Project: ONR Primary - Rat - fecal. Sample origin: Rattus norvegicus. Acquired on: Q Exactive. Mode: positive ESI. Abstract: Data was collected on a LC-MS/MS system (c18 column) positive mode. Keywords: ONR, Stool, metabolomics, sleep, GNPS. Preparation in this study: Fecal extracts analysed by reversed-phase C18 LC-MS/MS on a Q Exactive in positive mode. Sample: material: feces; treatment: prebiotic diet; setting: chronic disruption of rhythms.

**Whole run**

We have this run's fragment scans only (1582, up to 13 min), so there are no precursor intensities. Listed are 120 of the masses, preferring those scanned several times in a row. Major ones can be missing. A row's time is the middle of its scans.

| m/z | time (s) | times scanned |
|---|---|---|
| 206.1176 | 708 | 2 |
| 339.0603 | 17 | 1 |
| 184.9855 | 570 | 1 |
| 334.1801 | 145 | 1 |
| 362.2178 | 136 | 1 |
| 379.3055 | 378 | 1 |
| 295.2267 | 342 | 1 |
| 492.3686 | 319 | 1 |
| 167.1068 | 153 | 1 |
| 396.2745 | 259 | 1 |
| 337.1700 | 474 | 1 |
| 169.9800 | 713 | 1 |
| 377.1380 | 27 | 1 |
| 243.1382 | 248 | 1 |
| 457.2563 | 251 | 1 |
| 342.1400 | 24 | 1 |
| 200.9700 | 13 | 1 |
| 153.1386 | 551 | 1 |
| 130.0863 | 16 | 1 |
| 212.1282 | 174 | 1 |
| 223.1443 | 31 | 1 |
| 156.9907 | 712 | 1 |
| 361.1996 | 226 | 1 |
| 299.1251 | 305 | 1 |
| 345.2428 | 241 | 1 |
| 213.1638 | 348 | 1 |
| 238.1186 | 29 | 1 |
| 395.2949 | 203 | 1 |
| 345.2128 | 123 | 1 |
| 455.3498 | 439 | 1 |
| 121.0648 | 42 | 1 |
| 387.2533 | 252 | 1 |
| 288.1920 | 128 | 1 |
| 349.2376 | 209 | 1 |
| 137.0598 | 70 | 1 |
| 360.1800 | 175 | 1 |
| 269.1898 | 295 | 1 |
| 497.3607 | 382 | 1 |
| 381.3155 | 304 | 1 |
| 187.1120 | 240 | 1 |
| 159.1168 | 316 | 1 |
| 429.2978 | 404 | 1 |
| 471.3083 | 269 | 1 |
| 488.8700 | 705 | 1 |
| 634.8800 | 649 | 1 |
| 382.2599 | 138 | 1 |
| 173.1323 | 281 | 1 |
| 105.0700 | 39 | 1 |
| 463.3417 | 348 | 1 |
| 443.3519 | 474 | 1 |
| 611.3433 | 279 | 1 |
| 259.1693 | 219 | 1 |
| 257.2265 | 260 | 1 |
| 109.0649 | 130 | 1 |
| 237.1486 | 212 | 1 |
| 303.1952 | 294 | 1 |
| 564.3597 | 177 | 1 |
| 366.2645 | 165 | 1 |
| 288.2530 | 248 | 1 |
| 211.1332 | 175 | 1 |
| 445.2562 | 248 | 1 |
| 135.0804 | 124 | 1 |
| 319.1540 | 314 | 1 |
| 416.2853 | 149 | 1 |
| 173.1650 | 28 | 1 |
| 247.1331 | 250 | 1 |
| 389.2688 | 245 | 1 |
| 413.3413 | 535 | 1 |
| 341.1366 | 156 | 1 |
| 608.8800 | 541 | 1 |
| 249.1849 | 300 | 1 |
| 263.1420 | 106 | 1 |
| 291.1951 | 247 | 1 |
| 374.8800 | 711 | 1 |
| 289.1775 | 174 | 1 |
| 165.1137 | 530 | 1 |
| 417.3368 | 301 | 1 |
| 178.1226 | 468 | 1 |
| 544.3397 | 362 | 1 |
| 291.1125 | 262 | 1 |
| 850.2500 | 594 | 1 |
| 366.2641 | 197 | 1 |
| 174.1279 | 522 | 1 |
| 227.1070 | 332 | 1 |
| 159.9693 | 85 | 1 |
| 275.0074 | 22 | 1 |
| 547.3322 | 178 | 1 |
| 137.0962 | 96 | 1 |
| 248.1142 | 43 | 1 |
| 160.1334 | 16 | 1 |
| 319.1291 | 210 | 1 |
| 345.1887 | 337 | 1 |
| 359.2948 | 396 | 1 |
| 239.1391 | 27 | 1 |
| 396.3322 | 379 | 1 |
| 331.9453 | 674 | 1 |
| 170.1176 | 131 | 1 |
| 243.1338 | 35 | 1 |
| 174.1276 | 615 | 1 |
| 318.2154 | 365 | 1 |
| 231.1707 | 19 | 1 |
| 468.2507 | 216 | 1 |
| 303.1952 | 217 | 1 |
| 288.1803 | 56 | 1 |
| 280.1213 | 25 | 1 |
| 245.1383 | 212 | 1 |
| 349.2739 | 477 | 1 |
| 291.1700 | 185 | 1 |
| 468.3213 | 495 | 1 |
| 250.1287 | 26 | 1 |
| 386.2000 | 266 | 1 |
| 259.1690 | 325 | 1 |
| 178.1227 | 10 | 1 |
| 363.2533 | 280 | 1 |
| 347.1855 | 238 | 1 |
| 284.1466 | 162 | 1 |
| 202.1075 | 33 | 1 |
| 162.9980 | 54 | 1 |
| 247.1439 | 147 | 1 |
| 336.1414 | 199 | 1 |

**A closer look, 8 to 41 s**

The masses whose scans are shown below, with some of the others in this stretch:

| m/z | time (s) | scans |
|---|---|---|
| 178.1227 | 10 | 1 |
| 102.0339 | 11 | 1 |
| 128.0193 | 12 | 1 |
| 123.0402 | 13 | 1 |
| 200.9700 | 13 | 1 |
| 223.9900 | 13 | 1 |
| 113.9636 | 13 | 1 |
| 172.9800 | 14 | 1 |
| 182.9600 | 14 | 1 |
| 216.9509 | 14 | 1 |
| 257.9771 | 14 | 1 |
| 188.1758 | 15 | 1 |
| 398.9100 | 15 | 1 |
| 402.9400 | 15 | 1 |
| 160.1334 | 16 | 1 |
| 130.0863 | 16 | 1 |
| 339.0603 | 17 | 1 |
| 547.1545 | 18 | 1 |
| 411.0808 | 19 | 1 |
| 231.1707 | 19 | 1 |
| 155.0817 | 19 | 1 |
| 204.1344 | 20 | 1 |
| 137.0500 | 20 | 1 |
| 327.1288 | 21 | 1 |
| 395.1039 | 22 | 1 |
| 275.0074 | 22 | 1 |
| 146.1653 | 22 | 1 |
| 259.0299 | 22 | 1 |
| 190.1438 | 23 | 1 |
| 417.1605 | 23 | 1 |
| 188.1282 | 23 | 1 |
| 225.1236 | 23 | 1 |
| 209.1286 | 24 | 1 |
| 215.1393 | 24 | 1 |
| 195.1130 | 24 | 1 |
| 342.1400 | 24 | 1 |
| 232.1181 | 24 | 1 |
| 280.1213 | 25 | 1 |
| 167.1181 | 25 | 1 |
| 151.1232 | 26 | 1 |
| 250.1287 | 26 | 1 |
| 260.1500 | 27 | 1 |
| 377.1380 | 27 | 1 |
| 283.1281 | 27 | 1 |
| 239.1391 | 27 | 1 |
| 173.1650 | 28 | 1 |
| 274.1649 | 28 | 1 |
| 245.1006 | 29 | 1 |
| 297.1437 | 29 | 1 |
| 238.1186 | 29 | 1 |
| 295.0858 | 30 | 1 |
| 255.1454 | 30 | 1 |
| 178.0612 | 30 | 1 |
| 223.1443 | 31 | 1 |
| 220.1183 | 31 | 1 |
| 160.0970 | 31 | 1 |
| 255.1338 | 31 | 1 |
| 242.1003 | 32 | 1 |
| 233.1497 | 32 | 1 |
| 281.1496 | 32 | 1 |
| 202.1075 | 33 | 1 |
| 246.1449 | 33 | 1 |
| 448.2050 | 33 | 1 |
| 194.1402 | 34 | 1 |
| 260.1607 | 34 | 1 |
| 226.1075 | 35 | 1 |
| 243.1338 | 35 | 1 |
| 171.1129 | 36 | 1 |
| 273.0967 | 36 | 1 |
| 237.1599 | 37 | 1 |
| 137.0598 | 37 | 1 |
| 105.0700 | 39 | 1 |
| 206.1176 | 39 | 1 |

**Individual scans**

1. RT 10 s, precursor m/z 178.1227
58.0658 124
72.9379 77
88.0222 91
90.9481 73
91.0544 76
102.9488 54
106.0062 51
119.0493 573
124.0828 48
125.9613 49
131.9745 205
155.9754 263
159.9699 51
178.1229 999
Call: Composition C11H16NO+; not identified further.
Possible structures for C11H16NO [M]+ (probability): (2-formylphenyl)methyl-trimethylazanium, C[N+](C)(C)Cc1ccccc1C=O 0.29; (3-formylphenyl)methyl-trimethylazanium, C[N+](C)(C)Cc1cccc(C=O)c1 0.23; trimethyl(phenacyl)azanium, C[N+](C)(C)CC(=O)c1ccccc1 0.12; (4-formylphenyl)methyl-trimethylazanium, C[N+](C)(C)Cc1ccc(C=O)cc1 0.04; other 0.32
Assigned peaks: 178.1229 precursor; 119.0493 C8H7O+; 91.0544 C7H7+; 58.0658 C3H8N+

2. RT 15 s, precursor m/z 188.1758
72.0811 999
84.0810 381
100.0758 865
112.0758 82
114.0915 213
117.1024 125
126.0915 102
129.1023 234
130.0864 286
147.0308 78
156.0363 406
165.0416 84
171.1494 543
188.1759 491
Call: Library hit: N1-Acetylspermidine; C9H21N3O; [M+H]+; C(CCNCCCCN)NC(C)=O.
Assigned peaks: 188.1759 precursor; 171.1494 C9H19N2O+; 129.1023 C6H13N2O+ from *CNCCCNC(C)=O; 117.1024 C5H13N2O+ from *NCCCNC(C)=O; 114.0915 C6H12NO+; 100.0758 C5H10NO+ from *CCCNC(C)=O; 84.0810 C5H10N+; 72.0811 C4H10N+ from *CCCCN

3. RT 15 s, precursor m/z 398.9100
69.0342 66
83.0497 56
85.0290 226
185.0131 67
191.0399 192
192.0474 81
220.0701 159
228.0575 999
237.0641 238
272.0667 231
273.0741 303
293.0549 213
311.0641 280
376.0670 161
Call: Fragments with one fitting formula: 85.0290 C4H5O2+, 83.0497 C5H7O+, 69.0342 C4H5O+. No confident formula. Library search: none.

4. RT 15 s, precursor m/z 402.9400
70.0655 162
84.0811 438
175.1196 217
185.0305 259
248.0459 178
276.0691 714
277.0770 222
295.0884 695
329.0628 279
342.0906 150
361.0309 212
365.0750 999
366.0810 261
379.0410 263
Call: Fragments with one fitting formula: 84.0811 C5H10N+, 70.0655 C4H8N+. Possible markers: 84.0811 (lysine or pipecolate immonium), 70.0655 (proline immonium). No confident formula. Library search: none.

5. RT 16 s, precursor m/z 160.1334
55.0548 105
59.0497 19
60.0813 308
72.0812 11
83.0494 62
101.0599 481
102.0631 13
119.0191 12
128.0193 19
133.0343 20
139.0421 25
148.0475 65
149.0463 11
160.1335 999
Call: Composition C8H18NO2+; not identified further.
Assigned peaks: 160.1335 precursor; 101.0599 C5H9O2+; 83.0494 C5H7O+; 60.0813 C3H10N+; 59.0497 C3H7O+; 55.0548 C4H7+

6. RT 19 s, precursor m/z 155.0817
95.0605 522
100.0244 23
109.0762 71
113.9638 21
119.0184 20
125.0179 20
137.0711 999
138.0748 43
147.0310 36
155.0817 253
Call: Ion C7H11N2O2+, likely [M+H]+ of C7H10N2O2; structure open.
Possible structures for C7H10N2O2 [M+H]+ (probability): 3-(1-methylimidazol-4-yl)propanoic acid, Cn1cnc(CCC(=O)O)c1 0.10; other 0.90
Assigned peaks: 155.0817 precursor; 137.0711 C7H9N2O+; 109.0762 C6H9N2+; 95.0605 C5H7N2+

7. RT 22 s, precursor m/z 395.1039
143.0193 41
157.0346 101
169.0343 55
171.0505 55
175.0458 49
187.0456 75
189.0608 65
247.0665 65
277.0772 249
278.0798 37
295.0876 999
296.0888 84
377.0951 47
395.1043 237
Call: Formula candidates: C19H20N2NaO4S+, score 0.14. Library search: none.

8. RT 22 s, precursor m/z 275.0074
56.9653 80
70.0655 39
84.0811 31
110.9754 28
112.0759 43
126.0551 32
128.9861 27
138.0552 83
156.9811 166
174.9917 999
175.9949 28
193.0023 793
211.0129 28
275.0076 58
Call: Likely metal adduct ion.

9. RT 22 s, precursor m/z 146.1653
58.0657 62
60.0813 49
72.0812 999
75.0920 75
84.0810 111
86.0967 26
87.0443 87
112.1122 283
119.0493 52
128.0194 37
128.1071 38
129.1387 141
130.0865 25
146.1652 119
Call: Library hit: spermidine; C7H19N3; [M+H]+; NCCCCNCCCN.
Assigned peaks: 146.1652 precursor; 129.1387 C7H17N2+; 75.0920 C3H11N2+; 72.0812 C4H10N+ from *CCCCN; 58.0657 C3H8N+

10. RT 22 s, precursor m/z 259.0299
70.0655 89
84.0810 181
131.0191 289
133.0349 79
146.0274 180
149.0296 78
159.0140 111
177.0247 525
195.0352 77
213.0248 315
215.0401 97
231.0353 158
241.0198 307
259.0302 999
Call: Precursor loses H2O to 241.0198, CO to 231.0353, CO2 to 215.0401, CH2O2 to 213.0248. Formula candidates: C10H12ClN2O2S+, score 0.84. If right, neutral C10H11ClN2O2S, [M+H]+. Under C10H12ClN2O2S+: peaks explained: 241.0198 C10H10ClN2OS+, 231.0353 C9H12ClN2OS+, 215.0401 C9H12ClN2S+, 213.0248 C9H10ClN2S+, 177.0247 C6H10ClN2S+, 146.0274 C5H8NO2S+, 84.0810 C5H10N+, 70.0655 C4H8N+. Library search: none.

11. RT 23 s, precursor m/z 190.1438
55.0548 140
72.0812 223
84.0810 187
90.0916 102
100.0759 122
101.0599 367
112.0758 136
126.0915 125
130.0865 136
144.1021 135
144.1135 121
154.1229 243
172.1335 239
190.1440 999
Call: Ion C9H20NO3+, likely [M+H]+ of C9H19NO3; structure open.
Possible structures for C9H19NO3 [M+H]+ (probability): CC(O)C(C)NCCCCC(=O)O (in silico) 0.08; 5-(4-hydroxybutylamino)pentanoic acid, O=C(O)CCCCNCCCCO 0.07; other 0.85
Assigned peaks: 190.1440 precursor; 172.1335 C9H18NO2+; 154.1229 C9H16NO+; 144.1021 C7H14NO2+; 130.0865 C6H12NO2+; 126.0915 C7H12NO+; 112.0758 C6H10NO+; 101.0599 C5H9O2+; 100.0759 C5H10NO+; 90.0916 C4H12NO+; 84.0810 C5H10N+; 72.0812 C4H10N+; 55.0548 C4H7+

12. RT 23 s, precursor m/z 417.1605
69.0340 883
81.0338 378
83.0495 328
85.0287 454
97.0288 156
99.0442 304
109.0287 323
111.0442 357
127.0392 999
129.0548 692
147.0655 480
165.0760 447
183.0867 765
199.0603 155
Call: Ion C15H29O13+, likely [M+H]+ of C15H28O13; structure open.
Assigned peaks: 199.0603 C9H11O5+; 183.0867 C6H15O6+; 165.0760 C6H13O5+; 147.0655 C6H11O4+; 129.0548 C6H9O3+; 127.0392 C6H7O3+; 111.0442 C6H7O2+; 109.0287 C6H5O2+; 99.0442 C5H7O2+; 97.0288 C5H5O2+; 85.0287 C4H5O2+; 83.0495 C5H7O+; 81.0338 C5H5O+; 69.0340 C4H5O+

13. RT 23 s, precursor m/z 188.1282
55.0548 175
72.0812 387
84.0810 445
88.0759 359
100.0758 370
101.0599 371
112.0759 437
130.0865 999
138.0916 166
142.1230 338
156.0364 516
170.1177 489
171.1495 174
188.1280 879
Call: Ion C9H18NO3+, likely [M+H]+ of C9H17NO3; structure open.
Assigned peaks: 188.1280 precursor; 170.1177 C9H16NO2+; 142.1230 C8H16NO+; 138.0916 C8H12NO+; 130.0865 C6H12NO2+; 112.0759 C6H10NO+; 101.0599 C5H9O2+; 100.0758 C5H10NO+; 88.0759 C4H10NO+; 84.0810 C5H10N+; 72.0812 C4H10N+; 55.0548 C4H7+

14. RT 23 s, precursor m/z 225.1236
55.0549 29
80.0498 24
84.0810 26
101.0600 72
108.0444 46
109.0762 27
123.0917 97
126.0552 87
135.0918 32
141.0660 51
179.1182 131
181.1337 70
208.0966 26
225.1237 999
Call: Ion C11H17N2O3+, likely [M+H]+ of C11H16N2O3; structure open.
Assigned peaks: 225.1237 precursor; 208.0966 C11H14NO3+; 181.1337 C10H17N2O+; 179.1182 C10H15N2O+; 141.0660 C6H9N2O2+; 135.0918 C8H11N2+; 126.0552 C6H8NO2+; 123.0917 C7H11N2+; 109.0762 C6H9N2+; 108.0444 C6H6NO+; 101.0600 C5H9O2+; 84.0810 C5H10N+; 80.0498 C5H6N+; 55.0549 C4H7+

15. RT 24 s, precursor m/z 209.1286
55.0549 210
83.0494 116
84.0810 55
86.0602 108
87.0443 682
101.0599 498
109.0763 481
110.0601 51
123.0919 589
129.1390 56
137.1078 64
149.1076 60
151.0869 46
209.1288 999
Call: Composition C11H17N2O2+; not identified further.
Assigned peaks: 209.1288 precursor; 151.0869 C8H11N2O+; 149.1076 C9H13N2+; 137.1078 C8H13N2+; 123.0919 C7H11N2+; 110.0601 C6H8NO+; 109.0763 C6H9N2+; 101.0599 C5H9O2+; 87.0443 C4H7O2+; 86.0602 C4H8NO+; 84.0810 C5H10N+; 83.0494 C5H7O+; 55.0549 C4H7+

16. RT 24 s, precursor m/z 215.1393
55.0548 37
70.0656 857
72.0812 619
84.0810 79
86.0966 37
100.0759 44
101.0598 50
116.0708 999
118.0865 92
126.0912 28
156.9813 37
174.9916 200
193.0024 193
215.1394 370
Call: C10H18N2O3, [M+H]+: Valylproline or an isomer (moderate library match). CC(C)C(N)C(=O)N1CCCC1C(=O)O.
Assigned peaks: 215.1394 precursor; 118.0865 C5H12NO2+; 116.0708 C5H10NO2+; 86.0966 C5H12N+; 84.0810 C5H10N+; 72.0812 C4H10N+; 70.0656 C4H8N+; 55.0548 C4H7+

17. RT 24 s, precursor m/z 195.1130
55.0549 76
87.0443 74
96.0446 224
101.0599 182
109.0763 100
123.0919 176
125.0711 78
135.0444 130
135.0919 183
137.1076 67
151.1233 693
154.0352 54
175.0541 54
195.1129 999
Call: Composition C10H15N2O2+; not identified further.
Assigned peaks: 195.1129 precursor; 151.1233 C9H15N2+; 137.1076 C8H13N2+; 135.0919 C8H11N2+; 135.0444 C8H7O2+; 125.0711 C6H9N2O+; 123.0919 C7H11N2+; 109.0763 C6H9N2+; 101.0599 C5H9O2+; 96.0446 C5H6NO+; 87.0443 C4H7O2+; 55.0549 C4H7+

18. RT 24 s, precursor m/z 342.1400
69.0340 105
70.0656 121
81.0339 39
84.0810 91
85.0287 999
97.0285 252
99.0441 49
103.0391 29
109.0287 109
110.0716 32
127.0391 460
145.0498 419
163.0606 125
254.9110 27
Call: Ion C12H24NO10+, likely [M+NH4]+ of C12H20O10; structure open.
Possible structures for C12H20O10 [M+NH4]+ (probability): bis-fructose 2',1:2,1'-dianhydride, OCC1OC2(COC3(CO2)OC(CO)C(O)C3O)C(O)C1O 0.11; OCC1OC(O)C(O)C(O)C1OC1OC2COC(C2O)C1O 0.10; OCC1OC2OCC3(OCC(O)C(O)C3O)OC2C(O)C1O 0.10; OCC1OC2OC3C(OC(CO)C(O)C3O)OC2C(O)C1O 0.10; OCC1OC2OCC3(OC(CO)C(O)C3O)OC2C(O)C1O 0.09; other 0.50
Assigned peaks: 163.0606 C6H11O5+; 145.0498 C6H9O4+; 127.0391 C6H7O3+; 109.0287 C6H5O2+; 99.0441 C5H7O2+; 97.0285 C5H5O2+; 85.0287 C4H5O2+; 69.0340 C4H5O+

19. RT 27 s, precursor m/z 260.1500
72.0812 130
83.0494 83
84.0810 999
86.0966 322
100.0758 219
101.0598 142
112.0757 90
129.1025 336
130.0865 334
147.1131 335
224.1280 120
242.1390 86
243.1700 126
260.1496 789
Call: Best ion formula, uncertain: C12H22NO5+. A better scan would help confirm this.
Assigned peaks: 260.1496 precursor; 242.1390 C12H20NO4+; 224.1280 C12H18NO3+; 130.0865 C6H12NO2+; 112.0757 C6H10NO+; 101.0598 C5H9O2+; 100.0758 C5H10NO+; 86.0966 C5H12N+; 84.0810 C5H10N+; 83.0494 C5H7O+; 72.0812 C4H10N+

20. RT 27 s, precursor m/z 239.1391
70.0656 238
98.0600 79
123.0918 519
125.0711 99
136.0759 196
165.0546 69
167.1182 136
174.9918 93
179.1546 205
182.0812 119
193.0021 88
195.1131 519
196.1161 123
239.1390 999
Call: Best ion formula, uncertain: C12H19N2O3+.
Assigned peaks: 239.1390 precursor; 195.1131 C10H15N2O2+; 182.0812 C9H12NO3+; 167.1182 C9H15N2O+; 165.0546 C9H9O3+; 136.0759 C8H10NO+; 125.0711 C6H9N2O+; 123.0918 C7H11N2+; 98.0600 C5H8NO+; 70.0656 C4H8N+

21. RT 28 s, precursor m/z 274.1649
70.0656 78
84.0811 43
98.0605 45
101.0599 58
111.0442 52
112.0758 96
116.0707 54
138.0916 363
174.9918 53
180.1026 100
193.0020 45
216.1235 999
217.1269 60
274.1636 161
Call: Best ion formula, uncertain: C13H24NO5+.
Assigned peaks: 274.1636 precursor; 216.1235 C10H18NO4+; 180.1026 C10H14NO2+; 138.0916 C8H12NO+; 116.0707 C5H10NO2+; 112.0758 C6H10NO+; 111.0442 C6H7O2+; 101.0599 C5H9O2+; 98.0605 C5H8NO+; 84.0811 C5H10N+; 70.0656 C4H8N+

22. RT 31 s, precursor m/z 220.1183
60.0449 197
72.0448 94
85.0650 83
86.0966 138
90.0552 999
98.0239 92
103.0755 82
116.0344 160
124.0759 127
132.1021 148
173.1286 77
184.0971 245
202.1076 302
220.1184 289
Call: pantothenic acid, C9H17NO5, [M+H]+, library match (level 2). SMILES CC(C)(CO)C(O)C(=O)NCCC(=O)O A positional isomer or stereoisomer could give the same spectrum.
Assigned peaks: 220.1184 precursor; 202.1076 C9H16NO4+; 184.0971 C9H14NO3+; 124.0759 C7H10NO+; 116.0344 C4H6NO3+ from *C(=O)NCCC(=O)O; 103.0755 C5H11O2+ from *C(O)C(C)(C)CO; 98.0239 C4H4NO2+; 90.0552 C3H8NO2+; 86.0966 C5H12N+; 85.0650 C5H9O+; 72.0448 C3H6NO+

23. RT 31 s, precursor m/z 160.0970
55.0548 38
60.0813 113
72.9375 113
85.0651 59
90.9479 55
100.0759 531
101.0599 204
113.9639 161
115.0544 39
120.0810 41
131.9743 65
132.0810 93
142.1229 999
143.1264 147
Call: Ion C7H14NO3+, likely [M+H]+ of C7H13NO3; structure open.

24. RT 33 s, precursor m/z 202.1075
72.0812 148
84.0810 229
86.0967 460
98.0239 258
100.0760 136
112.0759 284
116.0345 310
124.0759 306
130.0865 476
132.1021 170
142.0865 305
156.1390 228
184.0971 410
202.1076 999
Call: Elutes with scan 22, and the two masses fit one molecule, C9H17NO5, as [M+H]+ there and [M+H-H2O]+ here. The ion is then C9H16NO4+.
Assigned peaks: 202.1076 precursor; 184.0971 C9H14NO3+; 142.0865 C7H12NO2+; 132.1021 C6H14NO2+; 130.0865 C6H12NO2+; 124.0759 C7H10NO+; 116.0345 C4H6NO3+; 112.0759 C6H10NO+; 100.0760 C5H10NO+; 98.0239 C4H4NO2+; 86.0967 C5H12N+; 84.0810 C5H10N+; 72.0812 C4H10N+

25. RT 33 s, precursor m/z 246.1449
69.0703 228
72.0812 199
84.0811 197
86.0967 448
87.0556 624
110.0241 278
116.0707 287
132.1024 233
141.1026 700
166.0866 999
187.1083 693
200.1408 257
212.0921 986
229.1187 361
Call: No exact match. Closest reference: aspartylleucine, CC(C)CC(NC(=O)C(N)CC(=O)O)C(=O)O ([M+H]+ 247.1288), shifted by -0.9840 (+HN -O). So [M+H]+ of C10H19N3O4. Treat the relationship as a lead only.
Assigned peaks: 229.1187 C10H17N2O4+; 187.1083 C8H15N2O3+; 166.0866 C9H12NO2+; 141.1026 C7H13N2O+; 132.1024 C6H14NO2+; 116.0707 C5H10NO2+; 110.0241 C5H4NO2+; 87.0556 C3H7N2O+; 86.0967 C5H12N+; 84.0811 C5H10N+; 72.0812 C4H10N+; 69.0703 C5H9+

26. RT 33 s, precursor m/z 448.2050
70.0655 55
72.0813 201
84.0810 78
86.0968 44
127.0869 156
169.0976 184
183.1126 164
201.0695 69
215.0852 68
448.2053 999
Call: Formula candidates: C26H30N3O2S+, score 0.64. If right, neutral C26H29N3O2S, [M+H]+. Under C26H30N3O2S+: fragment formulas: 183.1126 C9H15N2O2+, 169.0976 C8H13N2O2+, 127.0869 C6H11N2O+, 86.0968 C5H12N+, 84.0810 C5H10N+, 72.0813 C4H10N+, 70.0655 C4H8N+. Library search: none.

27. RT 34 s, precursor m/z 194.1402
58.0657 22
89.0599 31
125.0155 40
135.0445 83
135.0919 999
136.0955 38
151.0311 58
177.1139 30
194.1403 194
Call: Ion C9H16N5+, likely [M+H]+ of C9H15N5; structure open.
Assigned peaks: 194.1403 precursor; 135.0919 C8H11N2+

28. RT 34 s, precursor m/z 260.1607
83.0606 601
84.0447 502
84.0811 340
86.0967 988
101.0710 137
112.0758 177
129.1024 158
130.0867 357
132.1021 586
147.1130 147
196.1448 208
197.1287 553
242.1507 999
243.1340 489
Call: Ion C11H22N3O4+, likely [M+H]+ of C11H21N3O4; structure open.
Possible structures for C11H21N3O4 [M+H]+ (probability): Gln-Ile, CCC(C)C(NC(=O)C(N)CCC(N)=O)C(=O)O 0.10; Gln-Leu, CC(C)CC(NC(=O)C(N)CCC(N)=O)C(=O)O 0.06; other 0.84
Assigned peaks: 243.1340 C11H19N2O4+; 242.1507 C11H20N3O3+; 197.1287 C10H17N2O2+; 196.1448 C10H18N3O+; 147.1130 C6H15N2O2+; 132.1021 C6H14NO2+; 130.0867 C6H12NO2+; 129.1024 C6H13N2O+; 112.0758 C6H10NO+; 101.0710 C4H9N2O+; 86.0967 C5H12N+; 84.0811 C5H10N+; 84.0447 C4H6NO+; 83.0606 C4H7N2+

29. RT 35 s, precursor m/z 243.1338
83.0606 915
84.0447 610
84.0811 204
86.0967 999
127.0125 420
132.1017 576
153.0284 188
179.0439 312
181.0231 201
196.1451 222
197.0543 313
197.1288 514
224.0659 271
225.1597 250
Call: Elutes with scan 28, and the two masses fit one molecule, C11H21N3O4, as [M+H]+ there and [M+H-NH3]+ here. The ion is then C11H19N2O4+.
Assigned peaks: 197.1288 C10H17N2O2+; 132.1017 C6H14NO2+; 86.0967 C5H12N+; 84.0811 C5H10N+; 84.0447 C4H6NO+; 83.0606 C4H7N2+

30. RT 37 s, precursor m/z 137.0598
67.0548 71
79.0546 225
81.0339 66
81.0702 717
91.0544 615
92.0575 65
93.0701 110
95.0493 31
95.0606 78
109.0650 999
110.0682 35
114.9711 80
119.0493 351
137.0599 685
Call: Composition C8H9O2+; not identified further.
Assigned peaks: 137.0599 precursor; 119.0493 C8H7O+; 109.0650 C7H9O+; 93.0701 C7H9+; 91.0544 C7H7+; 81.0702 C6H9+; 81.0339 C5H5O+; 79.0546 C6H7+; 67.0548 C5H7+

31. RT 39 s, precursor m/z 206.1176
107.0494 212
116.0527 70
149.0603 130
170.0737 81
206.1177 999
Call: Composition C12H16NO2+; not identified further.
Assigned peaks: 206.1177 precursor; 170.0737 C12H10O+•; 149.0603 C9H9O2+; 107.0494 C7H7O+

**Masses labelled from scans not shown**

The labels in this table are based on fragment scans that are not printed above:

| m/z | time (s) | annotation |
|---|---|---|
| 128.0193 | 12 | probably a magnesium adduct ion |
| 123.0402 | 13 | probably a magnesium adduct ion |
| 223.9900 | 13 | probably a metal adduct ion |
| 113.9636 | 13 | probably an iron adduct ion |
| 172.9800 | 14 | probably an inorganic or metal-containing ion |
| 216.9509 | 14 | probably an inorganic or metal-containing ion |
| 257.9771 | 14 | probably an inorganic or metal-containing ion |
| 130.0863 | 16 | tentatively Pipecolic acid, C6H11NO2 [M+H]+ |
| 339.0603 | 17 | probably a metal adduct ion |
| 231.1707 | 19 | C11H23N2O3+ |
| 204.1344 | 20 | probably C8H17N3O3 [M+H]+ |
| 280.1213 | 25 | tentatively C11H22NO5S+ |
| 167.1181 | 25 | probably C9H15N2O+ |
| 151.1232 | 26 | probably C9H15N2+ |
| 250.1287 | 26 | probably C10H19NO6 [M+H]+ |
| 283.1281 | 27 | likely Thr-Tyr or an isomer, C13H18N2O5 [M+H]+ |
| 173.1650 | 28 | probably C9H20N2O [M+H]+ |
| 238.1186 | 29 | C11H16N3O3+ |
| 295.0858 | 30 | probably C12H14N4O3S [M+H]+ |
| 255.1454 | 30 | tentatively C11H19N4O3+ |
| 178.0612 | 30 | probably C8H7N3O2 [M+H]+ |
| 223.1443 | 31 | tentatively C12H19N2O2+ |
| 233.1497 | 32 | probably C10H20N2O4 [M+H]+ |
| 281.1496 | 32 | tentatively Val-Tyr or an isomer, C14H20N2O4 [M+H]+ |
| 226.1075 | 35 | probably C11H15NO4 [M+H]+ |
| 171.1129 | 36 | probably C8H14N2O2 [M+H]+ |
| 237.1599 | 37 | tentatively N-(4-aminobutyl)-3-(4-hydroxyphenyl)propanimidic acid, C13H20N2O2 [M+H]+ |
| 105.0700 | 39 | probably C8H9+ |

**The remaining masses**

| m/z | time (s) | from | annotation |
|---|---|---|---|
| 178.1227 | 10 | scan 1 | C11H16NO+ |
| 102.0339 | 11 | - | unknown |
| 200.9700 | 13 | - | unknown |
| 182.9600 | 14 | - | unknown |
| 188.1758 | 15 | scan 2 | putatively N1-Acetylspermidine, C9H21N3O [M+H]+ |
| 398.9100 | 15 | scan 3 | unknown |
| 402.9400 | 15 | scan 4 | unknown |
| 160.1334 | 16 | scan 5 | C8H18NO2+ |
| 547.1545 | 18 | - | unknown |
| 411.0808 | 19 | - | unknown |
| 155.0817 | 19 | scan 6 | probably C7H10N2O2 [M+H]+ |
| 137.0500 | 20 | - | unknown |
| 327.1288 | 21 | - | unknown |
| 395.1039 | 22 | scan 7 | unknown |
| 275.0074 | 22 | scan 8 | probably a metal adduct ion |
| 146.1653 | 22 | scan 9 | putatively spermidine, C7H19N3 [M+H]+ |
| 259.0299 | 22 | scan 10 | unknown |
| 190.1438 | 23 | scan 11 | probably C9H19NO3 [M+H]+ |
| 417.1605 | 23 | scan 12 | probably C15H28O13 [M+H]+ |
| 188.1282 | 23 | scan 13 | probably C9H17NO3 [M+H]+ |
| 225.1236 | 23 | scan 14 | probably C11H16N2O3 [M+H]+ |
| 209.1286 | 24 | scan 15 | C11H17N2O2+ |
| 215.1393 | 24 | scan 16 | tentatively Valylproline or an isomer, C10H18N2O3 [M+H]+ |
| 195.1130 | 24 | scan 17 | C10H15N2O2+ |
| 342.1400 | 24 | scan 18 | probably C12H20O10 [M+NH4]+ |
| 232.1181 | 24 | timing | probably [M+H-H2O]+ of the molecule that gives 250.1287 (C10H19NO6) |
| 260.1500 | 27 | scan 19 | tentatively C12H22NO5+ |
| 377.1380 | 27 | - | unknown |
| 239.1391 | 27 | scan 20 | tentatively C12H19N2O3+ |
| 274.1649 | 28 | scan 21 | tentatively C13H24NO5+ |
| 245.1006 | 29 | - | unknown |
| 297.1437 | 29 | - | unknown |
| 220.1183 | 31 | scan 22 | putatively pantothenic acid, C9H17NO5 [M+H]+ |
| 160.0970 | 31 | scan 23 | probably C7H13NO3 [M+H]+ |
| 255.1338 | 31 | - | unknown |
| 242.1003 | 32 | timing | probably [M+Na]+ of the molecule that gives 220.1183 (putatively pantothenic acid) |
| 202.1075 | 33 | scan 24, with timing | probably [M+H-H2O]+ of the molecule that gives 220.1183 (putatively pantothenic acid) |
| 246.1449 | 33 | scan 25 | probably C10H19N3O4 [M+H]+ |
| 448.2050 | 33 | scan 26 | unknown |
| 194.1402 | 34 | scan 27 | probably C9H15N5 [M+H]+ |
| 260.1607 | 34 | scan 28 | probably C11H21N3O4 [M+H]+ |
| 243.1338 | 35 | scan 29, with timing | probably [M+H-NH3]+ of the molecule that gives 260.1607 (C11H21N3O4) |
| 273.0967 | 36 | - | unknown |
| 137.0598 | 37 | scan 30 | C8H9O2+ |
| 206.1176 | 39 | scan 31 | C12H16NO2+ |

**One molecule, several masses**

- At 26 s, 2 masses probably come from one molecule, C10H19NO6: 250.1287 [M+H]+ and 232.1181 [M+H-H2O]+.
- At 31 s, 3 masses probably come from one molecule, putatively pantothenic acid (C9H17NO5): 220.1183 [M+H]+, 242.1003 [M+Na]+ and 202.1075 [M+H-H2O]+.
- At 34 s, 2 masses probably come from one molecule, C11H21N3O4: 260.1607 [M+H]+ and 243.1338 [M+H-NH3]+.